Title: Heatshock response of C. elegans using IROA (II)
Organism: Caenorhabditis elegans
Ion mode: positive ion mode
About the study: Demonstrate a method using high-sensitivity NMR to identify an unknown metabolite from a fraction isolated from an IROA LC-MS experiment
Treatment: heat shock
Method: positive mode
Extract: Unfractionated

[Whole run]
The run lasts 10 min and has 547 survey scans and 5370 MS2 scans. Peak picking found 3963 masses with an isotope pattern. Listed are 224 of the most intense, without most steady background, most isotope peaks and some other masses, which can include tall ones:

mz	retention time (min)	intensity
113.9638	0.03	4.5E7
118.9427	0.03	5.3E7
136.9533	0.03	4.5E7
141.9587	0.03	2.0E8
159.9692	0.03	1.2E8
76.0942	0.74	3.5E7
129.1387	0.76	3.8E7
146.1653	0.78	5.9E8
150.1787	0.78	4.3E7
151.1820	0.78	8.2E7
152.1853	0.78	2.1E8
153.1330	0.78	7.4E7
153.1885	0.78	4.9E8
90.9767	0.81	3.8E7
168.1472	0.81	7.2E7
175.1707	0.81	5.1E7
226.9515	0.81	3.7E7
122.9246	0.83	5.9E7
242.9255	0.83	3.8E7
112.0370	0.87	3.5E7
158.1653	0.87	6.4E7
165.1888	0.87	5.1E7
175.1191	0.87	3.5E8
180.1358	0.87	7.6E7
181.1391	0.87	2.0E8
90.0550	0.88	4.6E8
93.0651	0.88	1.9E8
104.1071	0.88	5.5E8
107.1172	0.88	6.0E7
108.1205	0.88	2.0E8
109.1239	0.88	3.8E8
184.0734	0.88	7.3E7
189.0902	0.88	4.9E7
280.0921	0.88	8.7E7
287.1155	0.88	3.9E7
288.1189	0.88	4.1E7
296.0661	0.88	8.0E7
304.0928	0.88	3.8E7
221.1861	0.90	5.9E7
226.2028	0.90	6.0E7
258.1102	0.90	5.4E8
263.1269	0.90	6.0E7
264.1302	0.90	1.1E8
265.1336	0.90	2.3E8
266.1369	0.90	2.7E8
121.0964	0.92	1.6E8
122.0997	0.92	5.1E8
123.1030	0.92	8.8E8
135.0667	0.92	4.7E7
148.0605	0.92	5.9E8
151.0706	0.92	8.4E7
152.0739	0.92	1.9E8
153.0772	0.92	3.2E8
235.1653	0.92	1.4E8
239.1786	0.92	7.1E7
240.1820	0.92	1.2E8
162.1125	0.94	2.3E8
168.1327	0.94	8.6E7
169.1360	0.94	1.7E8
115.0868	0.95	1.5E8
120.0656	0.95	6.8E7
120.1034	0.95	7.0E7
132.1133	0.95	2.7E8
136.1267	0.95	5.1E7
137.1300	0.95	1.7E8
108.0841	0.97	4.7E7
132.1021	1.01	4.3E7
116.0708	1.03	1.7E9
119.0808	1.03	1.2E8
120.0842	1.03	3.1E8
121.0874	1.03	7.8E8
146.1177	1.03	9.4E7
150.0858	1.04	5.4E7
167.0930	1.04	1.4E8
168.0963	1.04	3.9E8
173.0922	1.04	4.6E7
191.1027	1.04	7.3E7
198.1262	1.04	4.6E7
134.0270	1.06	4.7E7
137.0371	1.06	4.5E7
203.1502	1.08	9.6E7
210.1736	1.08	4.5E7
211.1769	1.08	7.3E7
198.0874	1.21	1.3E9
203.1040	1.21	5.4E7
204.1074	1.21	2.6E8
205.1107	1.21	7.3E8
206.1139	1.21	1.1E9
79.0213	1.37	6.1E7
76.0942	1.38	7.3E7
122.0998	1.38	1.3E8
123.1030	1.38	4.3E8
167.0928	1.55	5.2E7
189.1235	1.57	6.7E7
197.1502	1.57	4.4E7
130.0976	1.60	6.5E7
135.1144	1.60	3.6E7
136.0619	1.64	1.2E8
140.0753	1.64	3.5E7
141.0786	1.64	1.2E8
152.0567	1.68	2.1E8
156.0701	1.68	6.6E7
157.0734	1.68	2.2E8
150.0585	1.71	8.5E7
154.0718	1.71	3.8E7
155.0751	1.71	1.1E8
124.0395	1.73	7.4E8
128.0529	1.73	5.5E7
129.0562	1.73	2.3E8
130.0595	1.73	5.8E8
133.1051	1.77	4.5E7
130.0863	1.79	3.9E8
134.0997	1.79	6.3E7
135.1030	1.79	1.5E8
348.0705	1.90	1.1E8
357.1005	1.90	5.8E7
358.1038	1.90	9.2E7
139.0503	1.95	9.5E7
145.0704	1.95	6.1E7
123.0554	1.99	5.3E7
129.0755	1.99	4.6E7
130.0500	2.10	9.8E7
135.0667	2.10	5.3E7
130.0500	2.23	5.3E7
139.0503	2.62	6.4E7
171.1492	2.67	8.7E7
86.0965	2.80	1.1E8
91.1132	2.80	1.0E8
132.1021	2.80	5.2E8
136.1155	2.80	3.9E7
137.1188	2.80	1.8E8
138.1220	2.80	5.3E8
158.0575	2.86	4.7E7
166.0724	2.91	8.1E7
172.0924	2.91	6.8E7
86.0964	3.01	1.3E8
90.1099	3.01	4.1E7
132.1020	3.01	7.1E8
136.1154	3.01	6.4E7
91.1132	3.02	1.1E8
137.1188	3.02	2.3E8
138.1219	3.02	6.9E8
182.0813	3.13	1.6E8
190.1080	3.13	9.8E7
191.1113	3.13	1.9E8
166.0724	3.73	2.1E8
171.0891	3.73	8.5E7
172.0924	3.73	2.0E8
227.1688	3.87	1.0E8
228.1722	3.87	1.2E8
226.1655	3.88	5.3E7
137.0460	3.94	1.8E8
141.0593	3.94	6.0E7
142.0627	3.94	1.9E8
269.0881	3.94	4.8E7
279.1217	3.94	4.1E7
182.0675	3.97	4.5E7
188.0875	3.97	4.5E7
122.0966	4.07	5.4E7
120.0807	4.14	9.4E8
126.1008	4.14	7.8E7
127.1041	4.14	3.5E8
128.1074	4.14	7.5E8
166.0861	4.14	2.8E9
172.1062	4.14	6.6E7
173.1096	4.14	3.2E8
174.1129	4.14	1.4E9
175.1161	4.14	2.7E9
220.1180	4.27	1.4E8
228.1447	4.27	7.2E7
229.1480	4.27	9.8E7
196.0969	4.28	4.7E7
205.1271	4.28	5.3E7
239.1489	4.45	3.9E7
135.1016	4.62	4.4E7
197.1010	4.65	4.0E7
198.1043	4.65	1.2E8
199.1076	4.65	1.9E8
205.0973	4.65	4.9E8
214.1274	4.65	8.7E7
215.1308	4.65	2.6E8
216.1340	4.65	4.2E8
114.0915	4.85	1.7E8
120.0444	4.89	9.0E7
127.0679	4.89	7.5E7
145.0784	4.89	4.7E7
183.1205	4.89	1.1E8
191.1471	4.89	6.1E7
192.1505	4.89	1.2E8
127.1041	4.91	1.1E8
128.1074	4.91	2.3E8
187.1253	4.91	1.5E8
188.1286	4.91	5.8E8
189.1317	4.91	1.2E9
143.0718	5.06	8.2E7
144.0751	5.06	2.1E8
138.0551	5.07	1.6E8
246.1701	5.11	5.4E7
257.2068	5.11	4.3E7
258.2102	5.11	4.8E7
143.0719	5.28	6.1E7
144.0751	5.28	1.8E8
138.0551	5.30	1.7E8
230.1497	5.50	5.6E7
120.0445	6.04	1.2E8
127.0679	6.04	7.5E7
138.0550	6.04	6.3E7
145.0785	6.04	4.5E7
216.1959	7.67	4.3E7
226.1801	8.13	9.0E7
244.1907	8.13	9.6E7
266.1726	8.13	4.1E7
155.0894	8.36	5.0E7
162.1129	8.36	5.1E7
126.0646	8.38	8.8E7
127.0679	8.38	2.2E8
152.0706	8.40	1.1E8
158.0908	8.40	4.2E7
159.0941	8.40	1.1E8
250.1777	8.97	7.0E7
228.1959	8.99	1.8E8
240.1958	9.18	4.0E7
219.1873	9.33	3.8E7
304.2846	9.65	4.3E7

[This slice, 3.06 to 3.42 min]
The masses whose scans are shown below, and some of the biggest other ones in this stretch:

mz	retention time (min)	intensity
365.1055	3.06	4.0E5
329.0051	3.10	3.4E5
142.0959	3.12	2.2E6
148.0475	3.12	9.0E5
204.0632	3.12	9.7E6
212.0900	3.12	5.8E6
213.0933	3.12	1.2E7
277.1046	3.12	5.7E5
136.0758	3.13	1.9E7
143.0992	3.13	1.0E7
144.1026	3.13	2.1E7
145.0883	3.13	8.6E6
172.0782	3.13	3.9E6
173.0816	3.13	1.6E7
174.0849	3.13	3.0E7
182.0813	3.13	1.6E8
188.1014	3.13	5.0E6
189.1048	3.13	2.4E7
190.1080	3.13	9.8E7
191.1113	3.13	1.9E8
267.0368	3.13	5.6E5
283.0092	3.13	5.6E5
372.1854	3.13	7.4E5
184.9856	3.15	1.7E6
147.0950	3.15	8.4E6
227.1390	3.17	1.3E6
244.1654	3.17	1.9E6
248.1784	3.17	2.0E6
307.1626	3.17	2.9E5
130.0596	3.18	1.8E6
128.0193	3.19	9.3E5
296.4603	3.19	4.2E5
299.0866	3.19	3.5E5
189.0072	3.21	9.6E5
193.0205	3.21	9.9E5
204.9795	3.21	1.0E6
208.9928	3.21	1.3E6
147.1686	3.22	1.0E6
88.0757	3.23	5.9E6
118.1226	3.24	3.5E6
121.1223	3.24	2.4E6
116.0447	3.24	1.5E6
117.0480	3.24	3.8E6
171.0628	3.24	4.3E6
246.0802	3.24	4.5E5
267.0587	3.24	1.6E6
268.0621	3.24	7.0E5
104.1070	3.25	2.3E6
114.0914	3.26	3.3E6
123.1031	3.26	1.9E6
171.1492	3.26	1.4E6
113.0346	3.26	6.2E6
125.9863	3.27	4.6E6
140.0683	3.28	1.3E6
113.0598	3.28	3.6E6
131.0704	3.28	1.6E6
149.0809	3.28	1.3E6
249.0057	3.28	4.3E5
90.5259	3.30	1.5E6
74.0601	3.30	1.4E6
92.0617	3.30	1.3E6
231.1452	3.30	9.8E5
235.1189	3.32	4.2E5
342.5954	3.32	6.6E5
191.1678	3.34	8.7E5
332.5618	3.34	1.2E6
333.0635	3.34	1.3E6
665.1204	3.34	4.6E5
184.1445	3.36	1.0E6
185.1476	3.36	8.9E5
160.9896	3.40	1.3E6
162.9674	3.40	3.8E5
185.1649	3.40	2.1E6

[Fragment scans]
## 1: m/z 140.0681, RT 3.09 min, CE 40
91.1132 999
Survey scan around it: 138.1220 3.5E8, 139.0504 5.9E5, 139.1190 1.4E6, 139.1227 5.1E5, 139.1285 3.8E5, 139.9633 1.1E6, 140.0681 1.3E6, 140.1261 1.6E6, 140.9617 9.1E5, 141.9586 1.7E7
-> Ion formula C5H11NNaO2+; adduct and structure open. Another ion of the same compound would help confirm this. Some main peaks are unassigned, so the spectrum may be mixed. The spectrum may be mixed.

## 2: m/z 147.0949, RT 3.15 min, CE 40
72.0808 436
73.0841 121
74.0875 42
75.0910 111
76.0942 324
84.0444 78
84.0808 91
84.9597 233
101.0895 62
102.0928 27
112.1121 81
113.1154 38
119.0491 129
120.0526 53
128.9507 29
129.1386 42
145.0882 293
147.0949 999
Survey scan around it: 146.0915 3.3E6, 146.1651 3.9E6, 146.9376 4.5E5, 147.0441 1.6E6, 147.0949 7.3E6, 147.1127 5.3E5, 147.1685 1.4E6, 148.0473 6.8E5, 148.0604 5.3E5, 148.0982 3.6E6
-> Precursor loses CH2O2 to 101.0895. Small ions: 84.0808 C5H10N+, 72.0808 C4H10N+. Formula: undetermined. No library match.

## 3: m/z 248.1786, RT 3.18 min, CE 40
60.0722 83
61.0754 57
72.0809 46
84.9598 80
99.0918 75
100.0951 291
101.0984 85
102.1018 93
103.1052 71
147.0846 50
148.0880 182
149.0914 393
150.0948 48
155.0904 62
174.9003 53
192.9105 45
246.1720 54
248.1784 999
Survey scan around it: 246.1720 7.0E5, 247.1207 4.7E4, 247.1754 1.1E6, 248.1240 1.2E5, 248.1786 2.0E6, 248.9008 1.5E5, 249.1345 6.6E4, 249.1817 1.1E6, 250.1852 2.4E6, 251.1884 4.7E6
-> Small ions: 99.0918 C5H11N2+, 72.0809 C4H10N+. Formula: undetermined. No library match.

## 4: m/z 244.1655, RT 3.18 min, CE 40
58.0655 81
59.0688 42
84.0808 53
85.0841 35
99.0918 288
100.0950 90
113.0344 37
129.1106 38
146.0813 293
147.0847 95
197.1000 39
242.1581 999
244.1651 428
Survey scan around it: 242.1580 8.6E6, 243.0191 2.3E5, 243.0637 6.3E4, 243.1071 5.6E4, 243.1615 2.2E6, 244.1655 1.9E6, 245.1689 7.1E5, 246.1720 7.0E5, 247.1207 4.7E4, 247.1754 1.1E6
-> Small ions: 146.0813 C6H12NO3+, 99.0918 C5H11N2+, 84.0808 C5H10N+, 58.0655 C3H8N+. Formula: undetermined. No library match.

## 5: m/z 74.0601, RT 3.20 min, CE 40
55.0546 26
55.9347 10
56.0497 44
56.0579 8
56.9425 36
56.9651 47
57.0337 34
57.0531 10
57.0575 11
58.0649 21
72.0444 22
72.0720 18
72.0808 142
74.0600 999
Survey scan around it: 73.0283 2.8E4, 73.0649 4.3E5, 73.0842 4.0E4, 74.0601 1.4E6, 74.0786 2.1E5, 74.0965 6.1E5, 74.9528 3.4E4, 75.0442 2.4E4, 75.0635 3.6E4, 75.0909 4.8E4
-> C3H8NO+; most likely C3H7NO as [M+H]+. No structure assigned.

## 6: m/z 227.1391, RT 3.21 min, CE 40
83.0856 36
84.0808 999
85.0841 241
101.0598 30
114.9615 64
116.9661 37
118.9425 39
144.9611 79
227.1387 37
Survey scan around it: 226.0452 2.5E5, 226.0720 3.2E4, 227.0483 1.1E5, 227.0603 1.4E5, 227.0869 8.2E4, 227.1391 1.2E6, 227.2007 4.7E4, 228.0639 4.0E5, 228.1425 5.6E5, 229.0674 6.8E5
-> Small ions: 84.0808 C5H10N+. Formula: undetermined. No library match.

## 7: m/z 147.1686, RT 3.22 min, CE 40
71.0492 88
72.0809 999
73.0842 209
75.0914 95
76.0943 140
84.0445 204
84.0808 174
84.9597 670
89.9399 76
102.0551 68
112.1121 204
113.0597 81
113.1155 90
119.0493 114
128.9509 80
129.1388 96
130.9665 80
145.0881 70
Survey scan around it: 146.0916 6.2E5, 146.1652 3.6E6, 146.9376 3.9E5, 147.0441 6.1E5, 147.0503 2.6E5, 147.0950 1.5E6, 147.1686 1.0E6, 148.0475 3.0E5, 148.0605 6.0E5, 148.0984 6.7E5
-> Ion formula C7H20N3+; adduct and structure open. What was isolated is the M+1 isotope of that ion. The spectrum may be mixed.

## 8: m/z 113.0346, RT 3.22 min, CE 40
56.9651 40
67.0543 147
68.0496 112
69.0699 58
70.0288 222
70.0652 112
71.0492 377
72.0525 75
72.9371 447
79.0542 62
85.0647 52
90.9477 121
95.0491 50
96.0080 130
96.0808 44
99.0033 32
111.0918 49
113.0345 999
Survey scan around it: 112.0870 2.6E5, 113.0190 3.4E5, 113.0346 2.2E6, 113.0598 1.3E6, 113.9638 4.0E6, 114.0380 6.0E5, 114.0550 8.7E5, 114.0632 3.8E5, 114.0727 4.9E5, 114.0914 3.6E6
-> Precursor loses HNCO to 70.0288. Small ions: 96.0080 C4H2NO2+, 70.0288 C3H4NO+. Formula: undetermined. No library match. The spectrum may be mixed.

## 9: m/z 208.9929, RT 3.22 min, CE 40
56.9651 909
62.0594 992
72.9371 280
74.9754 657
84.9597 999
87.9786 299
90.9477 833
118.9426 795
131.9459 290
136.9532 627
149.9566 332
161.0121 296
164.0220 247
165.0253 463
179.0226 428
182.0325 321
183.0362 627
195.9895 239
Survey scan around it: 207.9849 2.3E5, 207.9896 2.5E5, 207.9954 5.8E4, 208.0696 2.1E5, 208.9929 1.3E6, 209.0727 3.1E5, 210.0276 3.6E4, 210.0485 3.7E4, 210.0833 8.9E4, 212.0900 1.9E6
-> Formula: undetermined. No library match.

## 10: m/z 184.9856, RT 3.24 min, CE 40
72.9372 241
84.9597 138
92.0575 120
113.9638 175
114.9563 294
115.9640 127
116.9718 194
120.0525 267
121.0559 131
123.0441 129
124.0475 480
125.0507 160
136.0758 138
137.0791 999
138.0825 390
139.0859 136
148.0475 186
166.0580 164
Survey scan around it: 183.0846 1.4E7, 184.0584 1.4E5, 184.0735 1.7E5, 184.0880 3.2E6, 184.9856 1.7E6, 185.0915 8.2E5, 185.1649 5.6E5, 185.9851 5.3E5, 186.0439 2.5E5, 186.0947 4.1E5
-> Formula: undetermined. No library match.

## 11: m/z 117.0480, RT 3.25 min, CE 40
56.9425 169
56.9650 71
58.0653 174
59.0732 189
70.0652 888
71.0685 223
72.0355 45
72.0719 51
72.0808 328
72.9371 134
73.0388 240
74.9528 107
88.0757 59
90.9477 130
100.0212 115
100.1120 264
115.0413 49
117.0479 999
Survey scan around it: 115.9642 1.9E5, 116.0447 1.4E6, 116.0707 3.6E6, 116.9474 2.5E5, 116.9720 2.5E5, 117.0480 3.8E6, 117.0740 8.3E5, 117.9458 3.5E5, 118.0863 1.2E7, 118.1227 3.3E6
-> Precursor loses NH3 to 100.0212. Small ions: 70.0652 C4H8N+, 58.0653 C3H8N+. Formula: undetermined. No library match.

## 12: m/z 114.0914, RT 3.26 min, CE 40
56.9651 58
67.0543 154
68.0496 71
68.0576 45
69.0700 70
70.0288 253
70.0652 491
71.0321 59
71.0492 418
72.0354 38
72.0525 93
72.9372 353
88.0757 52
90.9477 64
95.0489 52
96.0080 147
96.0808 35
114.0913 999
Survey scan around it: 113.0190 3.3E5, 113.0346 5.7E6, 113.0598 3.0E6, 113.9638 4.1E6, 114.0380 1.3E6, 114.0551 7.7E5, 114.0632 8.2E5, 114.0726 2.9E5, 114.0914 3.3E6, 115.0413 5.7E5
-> C6H12NO+; most likely C6H11NO as [M+H]+. No structure assigned. Confidence 0.77. The spectrum may be mixed.
Peak assignments: 67.0543 C5H7+ loss of CH5NO | 68.0496 C4H6N+ loss of C2H6O | 69.0700 C5H9+ loss of CH3NO | 70.0288 C3H4NO+ loss of C3H8 | 70.0652 C4H8N+ loss of C2H4O | 71.0492 C4H7O+ loss of C2H5N | 88.0757 C4H10NO+ loss of C2H2 | 96.0808 C6H10N+ loss of H2O | 114.0913 C6H12NO+ precursor
Possible structures (probability): Caprolactam, OC1=NCCCCC1 as [M+H]+, p=0.25 | Aminocaproic acid, NCCCCCC(=O)O as [M+H-H2O]+, p=0.04 | other, p=0.71

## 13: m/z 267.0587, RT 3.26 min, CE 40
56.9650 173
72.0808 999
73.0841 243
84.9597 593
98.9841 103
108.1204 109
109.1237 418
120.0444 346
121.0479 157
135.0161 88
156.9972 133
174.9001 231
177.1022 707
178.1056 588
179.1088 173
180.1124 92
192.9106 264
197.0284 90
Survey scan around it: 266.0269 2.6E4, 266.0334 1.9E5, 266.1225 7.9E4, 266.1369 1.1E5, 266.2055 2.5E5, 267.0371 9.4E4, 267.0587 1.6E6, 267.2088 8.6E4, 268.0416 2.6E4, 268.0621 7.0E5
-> Small ions: 72.0808 C4H10N+. Formula: undetermined. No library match.

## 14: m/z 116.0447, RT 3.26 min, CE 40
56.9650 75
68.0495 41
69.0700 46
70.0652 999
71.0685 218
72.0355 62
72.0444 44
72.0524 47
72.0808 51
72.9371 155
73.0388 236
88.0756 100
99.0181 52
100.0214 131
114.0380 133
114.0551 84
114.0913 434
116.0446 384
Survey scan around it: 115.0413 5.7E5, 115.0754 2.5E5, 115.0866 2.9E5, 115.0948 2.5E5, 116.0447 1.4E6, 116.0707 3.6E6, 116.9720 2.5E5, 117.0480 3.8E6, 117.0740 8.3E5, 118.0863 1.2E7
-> Formula: undetermined. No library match. The spectrum may be mixed.

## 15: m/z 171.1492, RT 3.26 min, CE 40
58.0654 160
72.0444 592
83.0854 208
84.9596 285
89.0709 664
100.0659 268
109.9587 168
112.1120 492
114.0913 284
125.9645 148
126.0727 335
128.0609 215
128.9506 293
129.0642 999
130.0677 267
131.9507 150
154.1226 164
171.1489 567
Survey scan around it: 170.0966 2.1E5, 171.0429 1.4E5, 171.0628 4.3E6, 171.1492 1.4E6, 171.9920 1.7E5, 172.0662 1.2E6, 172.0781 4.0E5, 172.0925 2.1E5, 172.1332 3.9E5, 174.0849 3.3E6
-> Best ion formula, uncertain: C9H19N2O+. Some main peaks are unassigned, so the spectrum may be mixed. The spectrum may be mixed.

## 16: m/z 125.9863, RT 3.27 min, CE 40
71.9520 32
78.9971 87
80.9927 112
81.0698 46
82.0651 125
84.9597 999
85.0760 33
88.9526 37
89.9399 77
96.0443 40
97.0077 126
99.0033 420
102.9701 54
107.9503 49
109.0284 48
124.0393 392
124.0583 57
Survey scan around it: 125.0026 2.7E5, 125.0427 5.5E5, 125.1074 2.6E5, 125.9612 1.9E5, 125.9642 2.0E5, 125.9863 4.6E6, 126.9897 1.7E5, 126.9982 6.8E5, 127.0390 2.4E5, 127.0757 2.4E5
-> Formula: undetermined. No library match.

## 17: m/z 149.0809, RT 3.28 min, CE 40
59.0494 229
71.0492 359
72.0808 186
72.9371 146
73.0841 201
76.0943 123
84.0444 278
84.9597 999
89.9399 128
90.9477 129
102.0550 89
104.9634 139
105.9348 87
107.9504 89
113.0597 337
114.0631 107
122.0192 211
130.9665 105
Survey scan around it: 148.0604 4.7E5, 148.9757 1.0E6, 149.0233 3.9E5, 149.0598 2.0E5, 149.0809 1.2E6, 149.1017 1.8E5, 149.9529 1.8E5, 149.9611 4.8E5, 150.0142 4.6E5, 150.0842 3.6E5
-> Precursor loses 2 H2O to 113.0597. Small ions: 102.0550 C4H8NO2+, 84.0444 C4H6NO+, 72.0808 C4H10N+, 71.0492 C4H7O+, 59.0494 C3H7O+. Formula: undetermined. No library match. The spectrum may be mixed.

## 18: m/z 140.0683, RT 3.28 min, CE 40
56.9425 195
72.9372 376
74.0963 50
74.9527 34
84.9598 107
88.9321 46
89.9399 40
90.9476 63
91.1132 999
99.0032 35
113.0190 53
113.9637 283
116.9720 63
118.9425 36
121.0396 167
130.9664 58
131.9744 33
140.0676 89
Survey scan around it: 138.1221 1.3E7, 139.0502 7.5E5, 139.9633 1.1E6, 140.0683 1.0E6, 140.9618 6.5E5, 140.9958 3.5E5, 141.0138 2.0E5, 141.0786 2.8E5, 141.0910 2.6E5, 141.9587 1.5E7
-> Ion formula C5H11NNaO2+; adduct and structure open. Another ion of the same compound would help confirm this. Some main peaks are unassigned, so the spectrum may be mixed. The spectrum may be mixed.

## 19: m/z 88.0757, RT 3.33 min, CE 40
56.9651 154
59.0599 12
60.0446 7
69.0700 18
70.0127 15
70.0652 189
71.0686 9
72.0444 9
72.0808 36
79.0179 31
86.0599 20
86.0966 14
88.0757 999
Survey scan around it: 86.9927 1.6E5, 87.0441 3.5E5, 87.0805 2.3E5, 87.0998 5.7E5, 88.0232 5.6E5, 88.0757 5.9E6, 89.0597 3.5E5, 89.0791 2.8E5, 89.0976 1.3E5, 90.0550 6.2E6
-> C4H10NO+; most likely C4H9NO as [M+H]+. No structure assigned.

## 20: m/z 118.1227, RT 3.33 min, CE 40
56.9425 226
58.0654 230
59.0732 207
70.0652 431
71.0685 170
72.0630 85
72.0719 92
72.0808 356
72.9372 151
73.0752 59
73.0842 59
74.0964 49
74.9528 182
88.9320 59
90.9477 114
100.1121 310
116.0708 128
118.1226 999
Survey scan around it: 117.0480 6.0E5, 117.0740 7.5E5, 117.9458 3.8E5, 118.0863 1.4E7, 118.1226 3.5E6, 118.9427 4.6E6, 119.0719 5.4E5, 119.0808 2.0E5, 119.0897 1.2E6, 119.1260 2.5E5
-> Likely N,N-Diethylethanolamine, CCN(CC)CCO or a close isomer (C6H15NO, [M+H]+). Confidence 0.71. Class: Organonitrogen compounds. The spectrum may be mixed.
Peak assignments: 58.0654 C3H8N+ loss of C3H8O | 70.0652 C4H8N+ | 72.0808 C4H10N+ loss of C2H6O | 74.0964 C4H12N+ loss of C2H4O | 100.1121 C6H14N+ loss of H2O | 118.1226 C6H16NO+ precursor
Possible structures for C6H15NO [M+H]+ (probability): N,N-Diethylethanolamine, CCN(CC)CCO, p=0.40 | other, p=0.60

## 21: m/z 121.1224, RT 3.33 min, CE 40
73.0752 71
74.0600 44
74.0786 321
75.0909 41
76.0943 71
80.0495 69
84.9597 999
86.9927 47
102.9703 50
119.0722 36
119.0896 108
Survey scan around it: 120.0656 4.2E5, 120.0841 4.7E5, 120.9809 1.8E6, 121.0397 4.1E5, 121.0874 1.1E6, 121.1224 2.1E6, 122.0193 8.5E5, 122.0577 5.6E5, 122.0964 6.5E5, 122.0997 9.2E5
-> Best ion formula, uncertain: C6H17O2+. Another ion of the same compound would help confirm this. Some main peaks are unassigned, so the spectrum may be mixed. The spectrum may be mixed.

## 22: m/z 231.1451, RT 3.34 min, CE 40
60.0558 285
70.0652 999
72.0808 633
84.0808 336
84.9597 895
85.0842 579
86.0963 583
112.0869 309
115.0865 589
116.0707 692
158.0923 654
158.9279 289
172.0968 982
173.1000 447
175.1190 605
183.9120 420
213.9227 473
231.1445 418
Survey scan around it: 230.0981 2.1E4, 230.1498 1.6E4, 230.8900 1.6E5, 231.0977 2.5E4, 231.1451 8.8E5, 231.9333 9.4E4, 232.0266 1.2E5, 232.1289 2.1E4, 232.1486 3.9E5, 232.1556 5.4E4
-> Small ions: 172.0968 C8H14NO3+, 158.0923 C6H12N3O2+, 116.0707 C5H10NO2+, 115.0865 C5H11N2O+, 112.0869 C5H10N3+, 86.0963 C5H12N+, 84.0808 C5H10N+, 72.0808 C4H10N+, 70.0652 C4H8N+. Formula: undetermined. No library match.

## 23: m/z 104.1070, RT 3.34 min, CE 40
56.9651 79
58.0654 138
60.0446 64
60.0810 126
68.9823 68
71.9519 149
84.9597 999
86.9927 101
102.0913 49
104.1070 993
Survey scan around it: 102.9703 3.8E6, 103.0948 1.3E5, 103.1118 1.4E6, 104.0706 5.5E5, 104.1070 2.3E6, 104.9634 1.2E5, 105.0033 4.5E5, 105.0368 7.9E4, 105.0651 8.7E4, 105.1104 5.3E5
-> Precursor loses C2H6O to 58.0654. Small ions: 60.0810 C3H10N+, 60.0446 C2H6NO+, 58.0654 C3H8N+. Formula: undetermined. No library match.

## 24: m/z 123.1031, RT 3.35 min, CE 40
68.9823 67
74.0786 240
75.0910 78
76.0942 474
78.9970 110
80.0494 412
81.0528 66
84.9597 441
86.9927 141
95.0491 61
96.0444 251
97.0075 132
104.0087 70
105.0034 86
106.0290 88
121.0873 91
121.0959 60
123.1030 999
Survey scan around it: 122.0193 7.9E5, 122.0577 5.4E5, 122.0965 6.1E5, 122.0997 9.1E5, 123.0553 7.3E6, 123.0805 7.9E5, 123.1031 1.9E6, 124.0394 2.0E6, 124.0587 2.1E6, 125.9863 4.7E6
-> Small ions: 80.0494 C5H6N+. Formula: undetermined. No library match. The spectrum may be mixed.

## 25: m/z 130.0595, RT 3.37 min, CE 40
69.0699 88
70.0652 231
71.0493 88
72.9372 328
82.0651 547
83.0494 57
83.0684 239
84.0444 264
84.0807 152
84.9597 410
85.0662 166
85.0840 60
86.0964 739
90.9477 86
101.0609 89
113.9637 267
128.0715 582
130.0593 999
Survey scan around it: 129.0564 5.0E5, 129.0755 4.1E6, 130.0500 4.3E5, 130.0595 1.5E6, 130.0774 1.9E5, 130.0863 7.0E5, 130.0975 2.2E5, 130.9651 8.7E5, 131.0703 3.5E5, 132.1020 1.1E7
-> Small ions: 84.0444 C4H6NO+. Formula: undetermined. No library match. The spectrum may be mixed.

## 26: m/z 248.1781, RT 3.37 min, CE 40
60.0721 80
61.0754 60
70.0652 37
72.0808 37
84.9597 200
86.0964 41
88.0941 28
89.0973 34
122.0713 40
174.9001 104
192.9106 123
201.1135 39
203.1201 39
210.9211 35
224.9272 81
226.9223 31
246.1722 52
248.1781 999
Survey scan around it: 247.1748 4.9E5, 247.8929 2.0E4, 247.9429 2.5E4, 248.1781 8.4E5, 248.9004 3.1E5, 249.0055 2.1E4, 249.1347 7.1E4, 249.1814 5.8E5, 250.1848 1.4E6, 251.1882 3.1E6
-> Precursor loses C2H7N to 203.1201. Small ions: 86.0964 C5H12N+, 72.0808 C4H10N+, 70.0652 C4H8N+. Formula: undetermined. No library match.

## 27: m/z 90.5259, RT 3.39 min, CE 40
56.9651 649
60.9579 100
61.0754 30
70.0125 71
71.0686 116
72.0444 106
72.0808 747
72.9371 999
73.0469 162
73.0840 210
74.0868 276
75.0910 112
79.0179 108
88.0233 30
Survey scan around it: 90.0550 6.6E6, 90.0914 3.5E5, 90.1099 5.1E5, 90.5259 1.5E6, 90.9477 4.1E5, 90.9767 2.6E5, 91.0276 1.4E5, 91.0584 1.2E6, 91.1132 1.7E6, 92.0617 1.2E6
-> Formula: undetermined. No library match. The spectrum may be mixed.

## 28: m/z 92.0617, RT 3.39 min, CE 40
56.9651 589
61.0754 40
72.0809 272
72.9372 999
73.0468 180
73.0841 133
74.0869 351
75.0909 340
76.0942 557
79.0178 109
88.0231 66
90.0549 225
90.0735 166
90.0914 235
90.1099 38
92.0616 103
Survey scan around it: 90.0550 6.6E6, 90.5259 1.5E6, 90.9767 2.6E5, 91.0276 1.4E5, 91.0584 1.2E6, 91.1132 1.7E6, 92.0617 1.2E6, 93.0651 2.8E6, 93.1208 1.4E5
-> Formula: undetermined. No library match.

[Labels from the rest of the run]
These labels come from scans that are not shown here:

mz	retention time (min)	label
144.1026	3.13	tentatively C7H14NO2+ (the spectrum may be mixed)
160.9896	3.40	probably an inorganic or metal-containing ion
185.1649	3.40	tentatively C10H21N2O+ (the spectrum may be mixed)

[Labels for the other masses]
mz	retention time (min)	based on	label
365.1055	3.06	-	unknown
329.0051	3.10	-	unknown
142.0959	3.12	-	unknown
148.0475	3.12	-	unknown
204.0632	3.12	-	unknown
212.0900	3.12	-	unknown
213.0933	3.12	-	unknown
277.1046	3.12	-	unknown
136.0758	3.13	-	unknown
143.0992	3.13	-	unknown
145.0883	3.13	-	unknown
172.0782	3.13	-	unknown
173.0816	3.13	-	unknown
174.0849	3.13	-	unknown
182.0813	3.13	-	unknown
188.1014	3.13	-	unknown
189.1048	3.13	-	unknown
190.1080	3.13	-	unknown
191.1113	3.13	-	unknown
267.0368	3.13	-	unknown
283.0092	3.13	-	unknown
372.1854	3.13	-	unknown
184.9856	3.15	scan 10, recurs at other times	unknown (perhaps background, or a peak's tail)
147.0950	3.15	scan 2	unknown
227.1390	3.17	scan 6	unknown
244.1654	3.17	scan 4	unknown
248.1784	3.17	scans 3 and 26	unknown
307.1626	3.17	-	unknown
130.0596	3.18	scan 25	unknown
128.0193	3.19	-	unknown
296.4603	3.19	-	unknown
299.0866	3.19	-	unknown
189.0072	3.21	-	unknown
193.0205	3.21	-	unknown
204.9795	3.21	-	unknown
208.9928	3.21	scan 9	unknown
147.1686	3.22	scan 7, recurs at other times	perhaps an isotope peak of C7H20N3+ (perhaps background, or a peak's tail)
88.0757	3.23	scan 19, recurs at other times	probably C4H9NO [M+H]+ (perhaps background, or a peak's tail)
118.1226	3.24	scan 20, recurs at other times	likely N,N-Diethylethanolamine or an isomer, C6H15NO [M+H]+ (the spectrum may be mixed), usually a lab contaminant (perhaps background, or a peak's tail)
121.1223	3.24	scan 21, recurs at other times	tentatively C6H17O2+ (the spectrum may be mixed) (perhaps background, or a peak's tail)
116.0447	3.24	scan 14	unknown
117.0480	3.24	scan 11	unknown
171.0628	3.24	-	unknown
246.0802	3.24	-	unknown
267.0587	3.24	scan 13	unknown
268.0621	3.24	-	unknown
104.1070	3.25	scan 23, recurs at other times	unknown (perhaps background, or a peak's tail)
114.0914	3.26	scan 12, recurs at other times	probably C6H11NO [M+H]+ (the spectrum may be mixed) (perhaps background, or a peak's tail)
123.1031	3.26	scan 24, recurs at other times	unknown (perhaps background, or a peak's tail)
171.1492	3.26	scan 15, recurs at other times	tentatively C9H19N2O+ (the spectrum may be mixed) (perhaps background, or a peak's tail)
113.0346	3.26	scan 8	unknown
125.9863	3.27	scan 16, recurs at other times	unknown (perhaps background, or a peak's tail)
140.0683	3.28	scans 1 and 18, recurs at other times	probably C5H11NNaO2+ (the spectrum may be mixed) (perhaps background, or a peak's tail)
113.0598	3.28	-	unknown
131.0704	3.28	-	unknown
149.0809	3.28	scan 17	unknown
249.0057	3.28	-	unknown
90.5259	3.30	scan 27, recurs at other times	unknown (perhaps background, or a peak's tail)
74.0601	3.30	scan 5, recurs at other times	probably C3H7NO [M+H]+ (perhaps background, or a peak's tail)
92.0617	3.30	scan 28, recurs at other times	unknown (perhaps background, or a peak's tail)
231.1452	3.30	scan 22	unknown
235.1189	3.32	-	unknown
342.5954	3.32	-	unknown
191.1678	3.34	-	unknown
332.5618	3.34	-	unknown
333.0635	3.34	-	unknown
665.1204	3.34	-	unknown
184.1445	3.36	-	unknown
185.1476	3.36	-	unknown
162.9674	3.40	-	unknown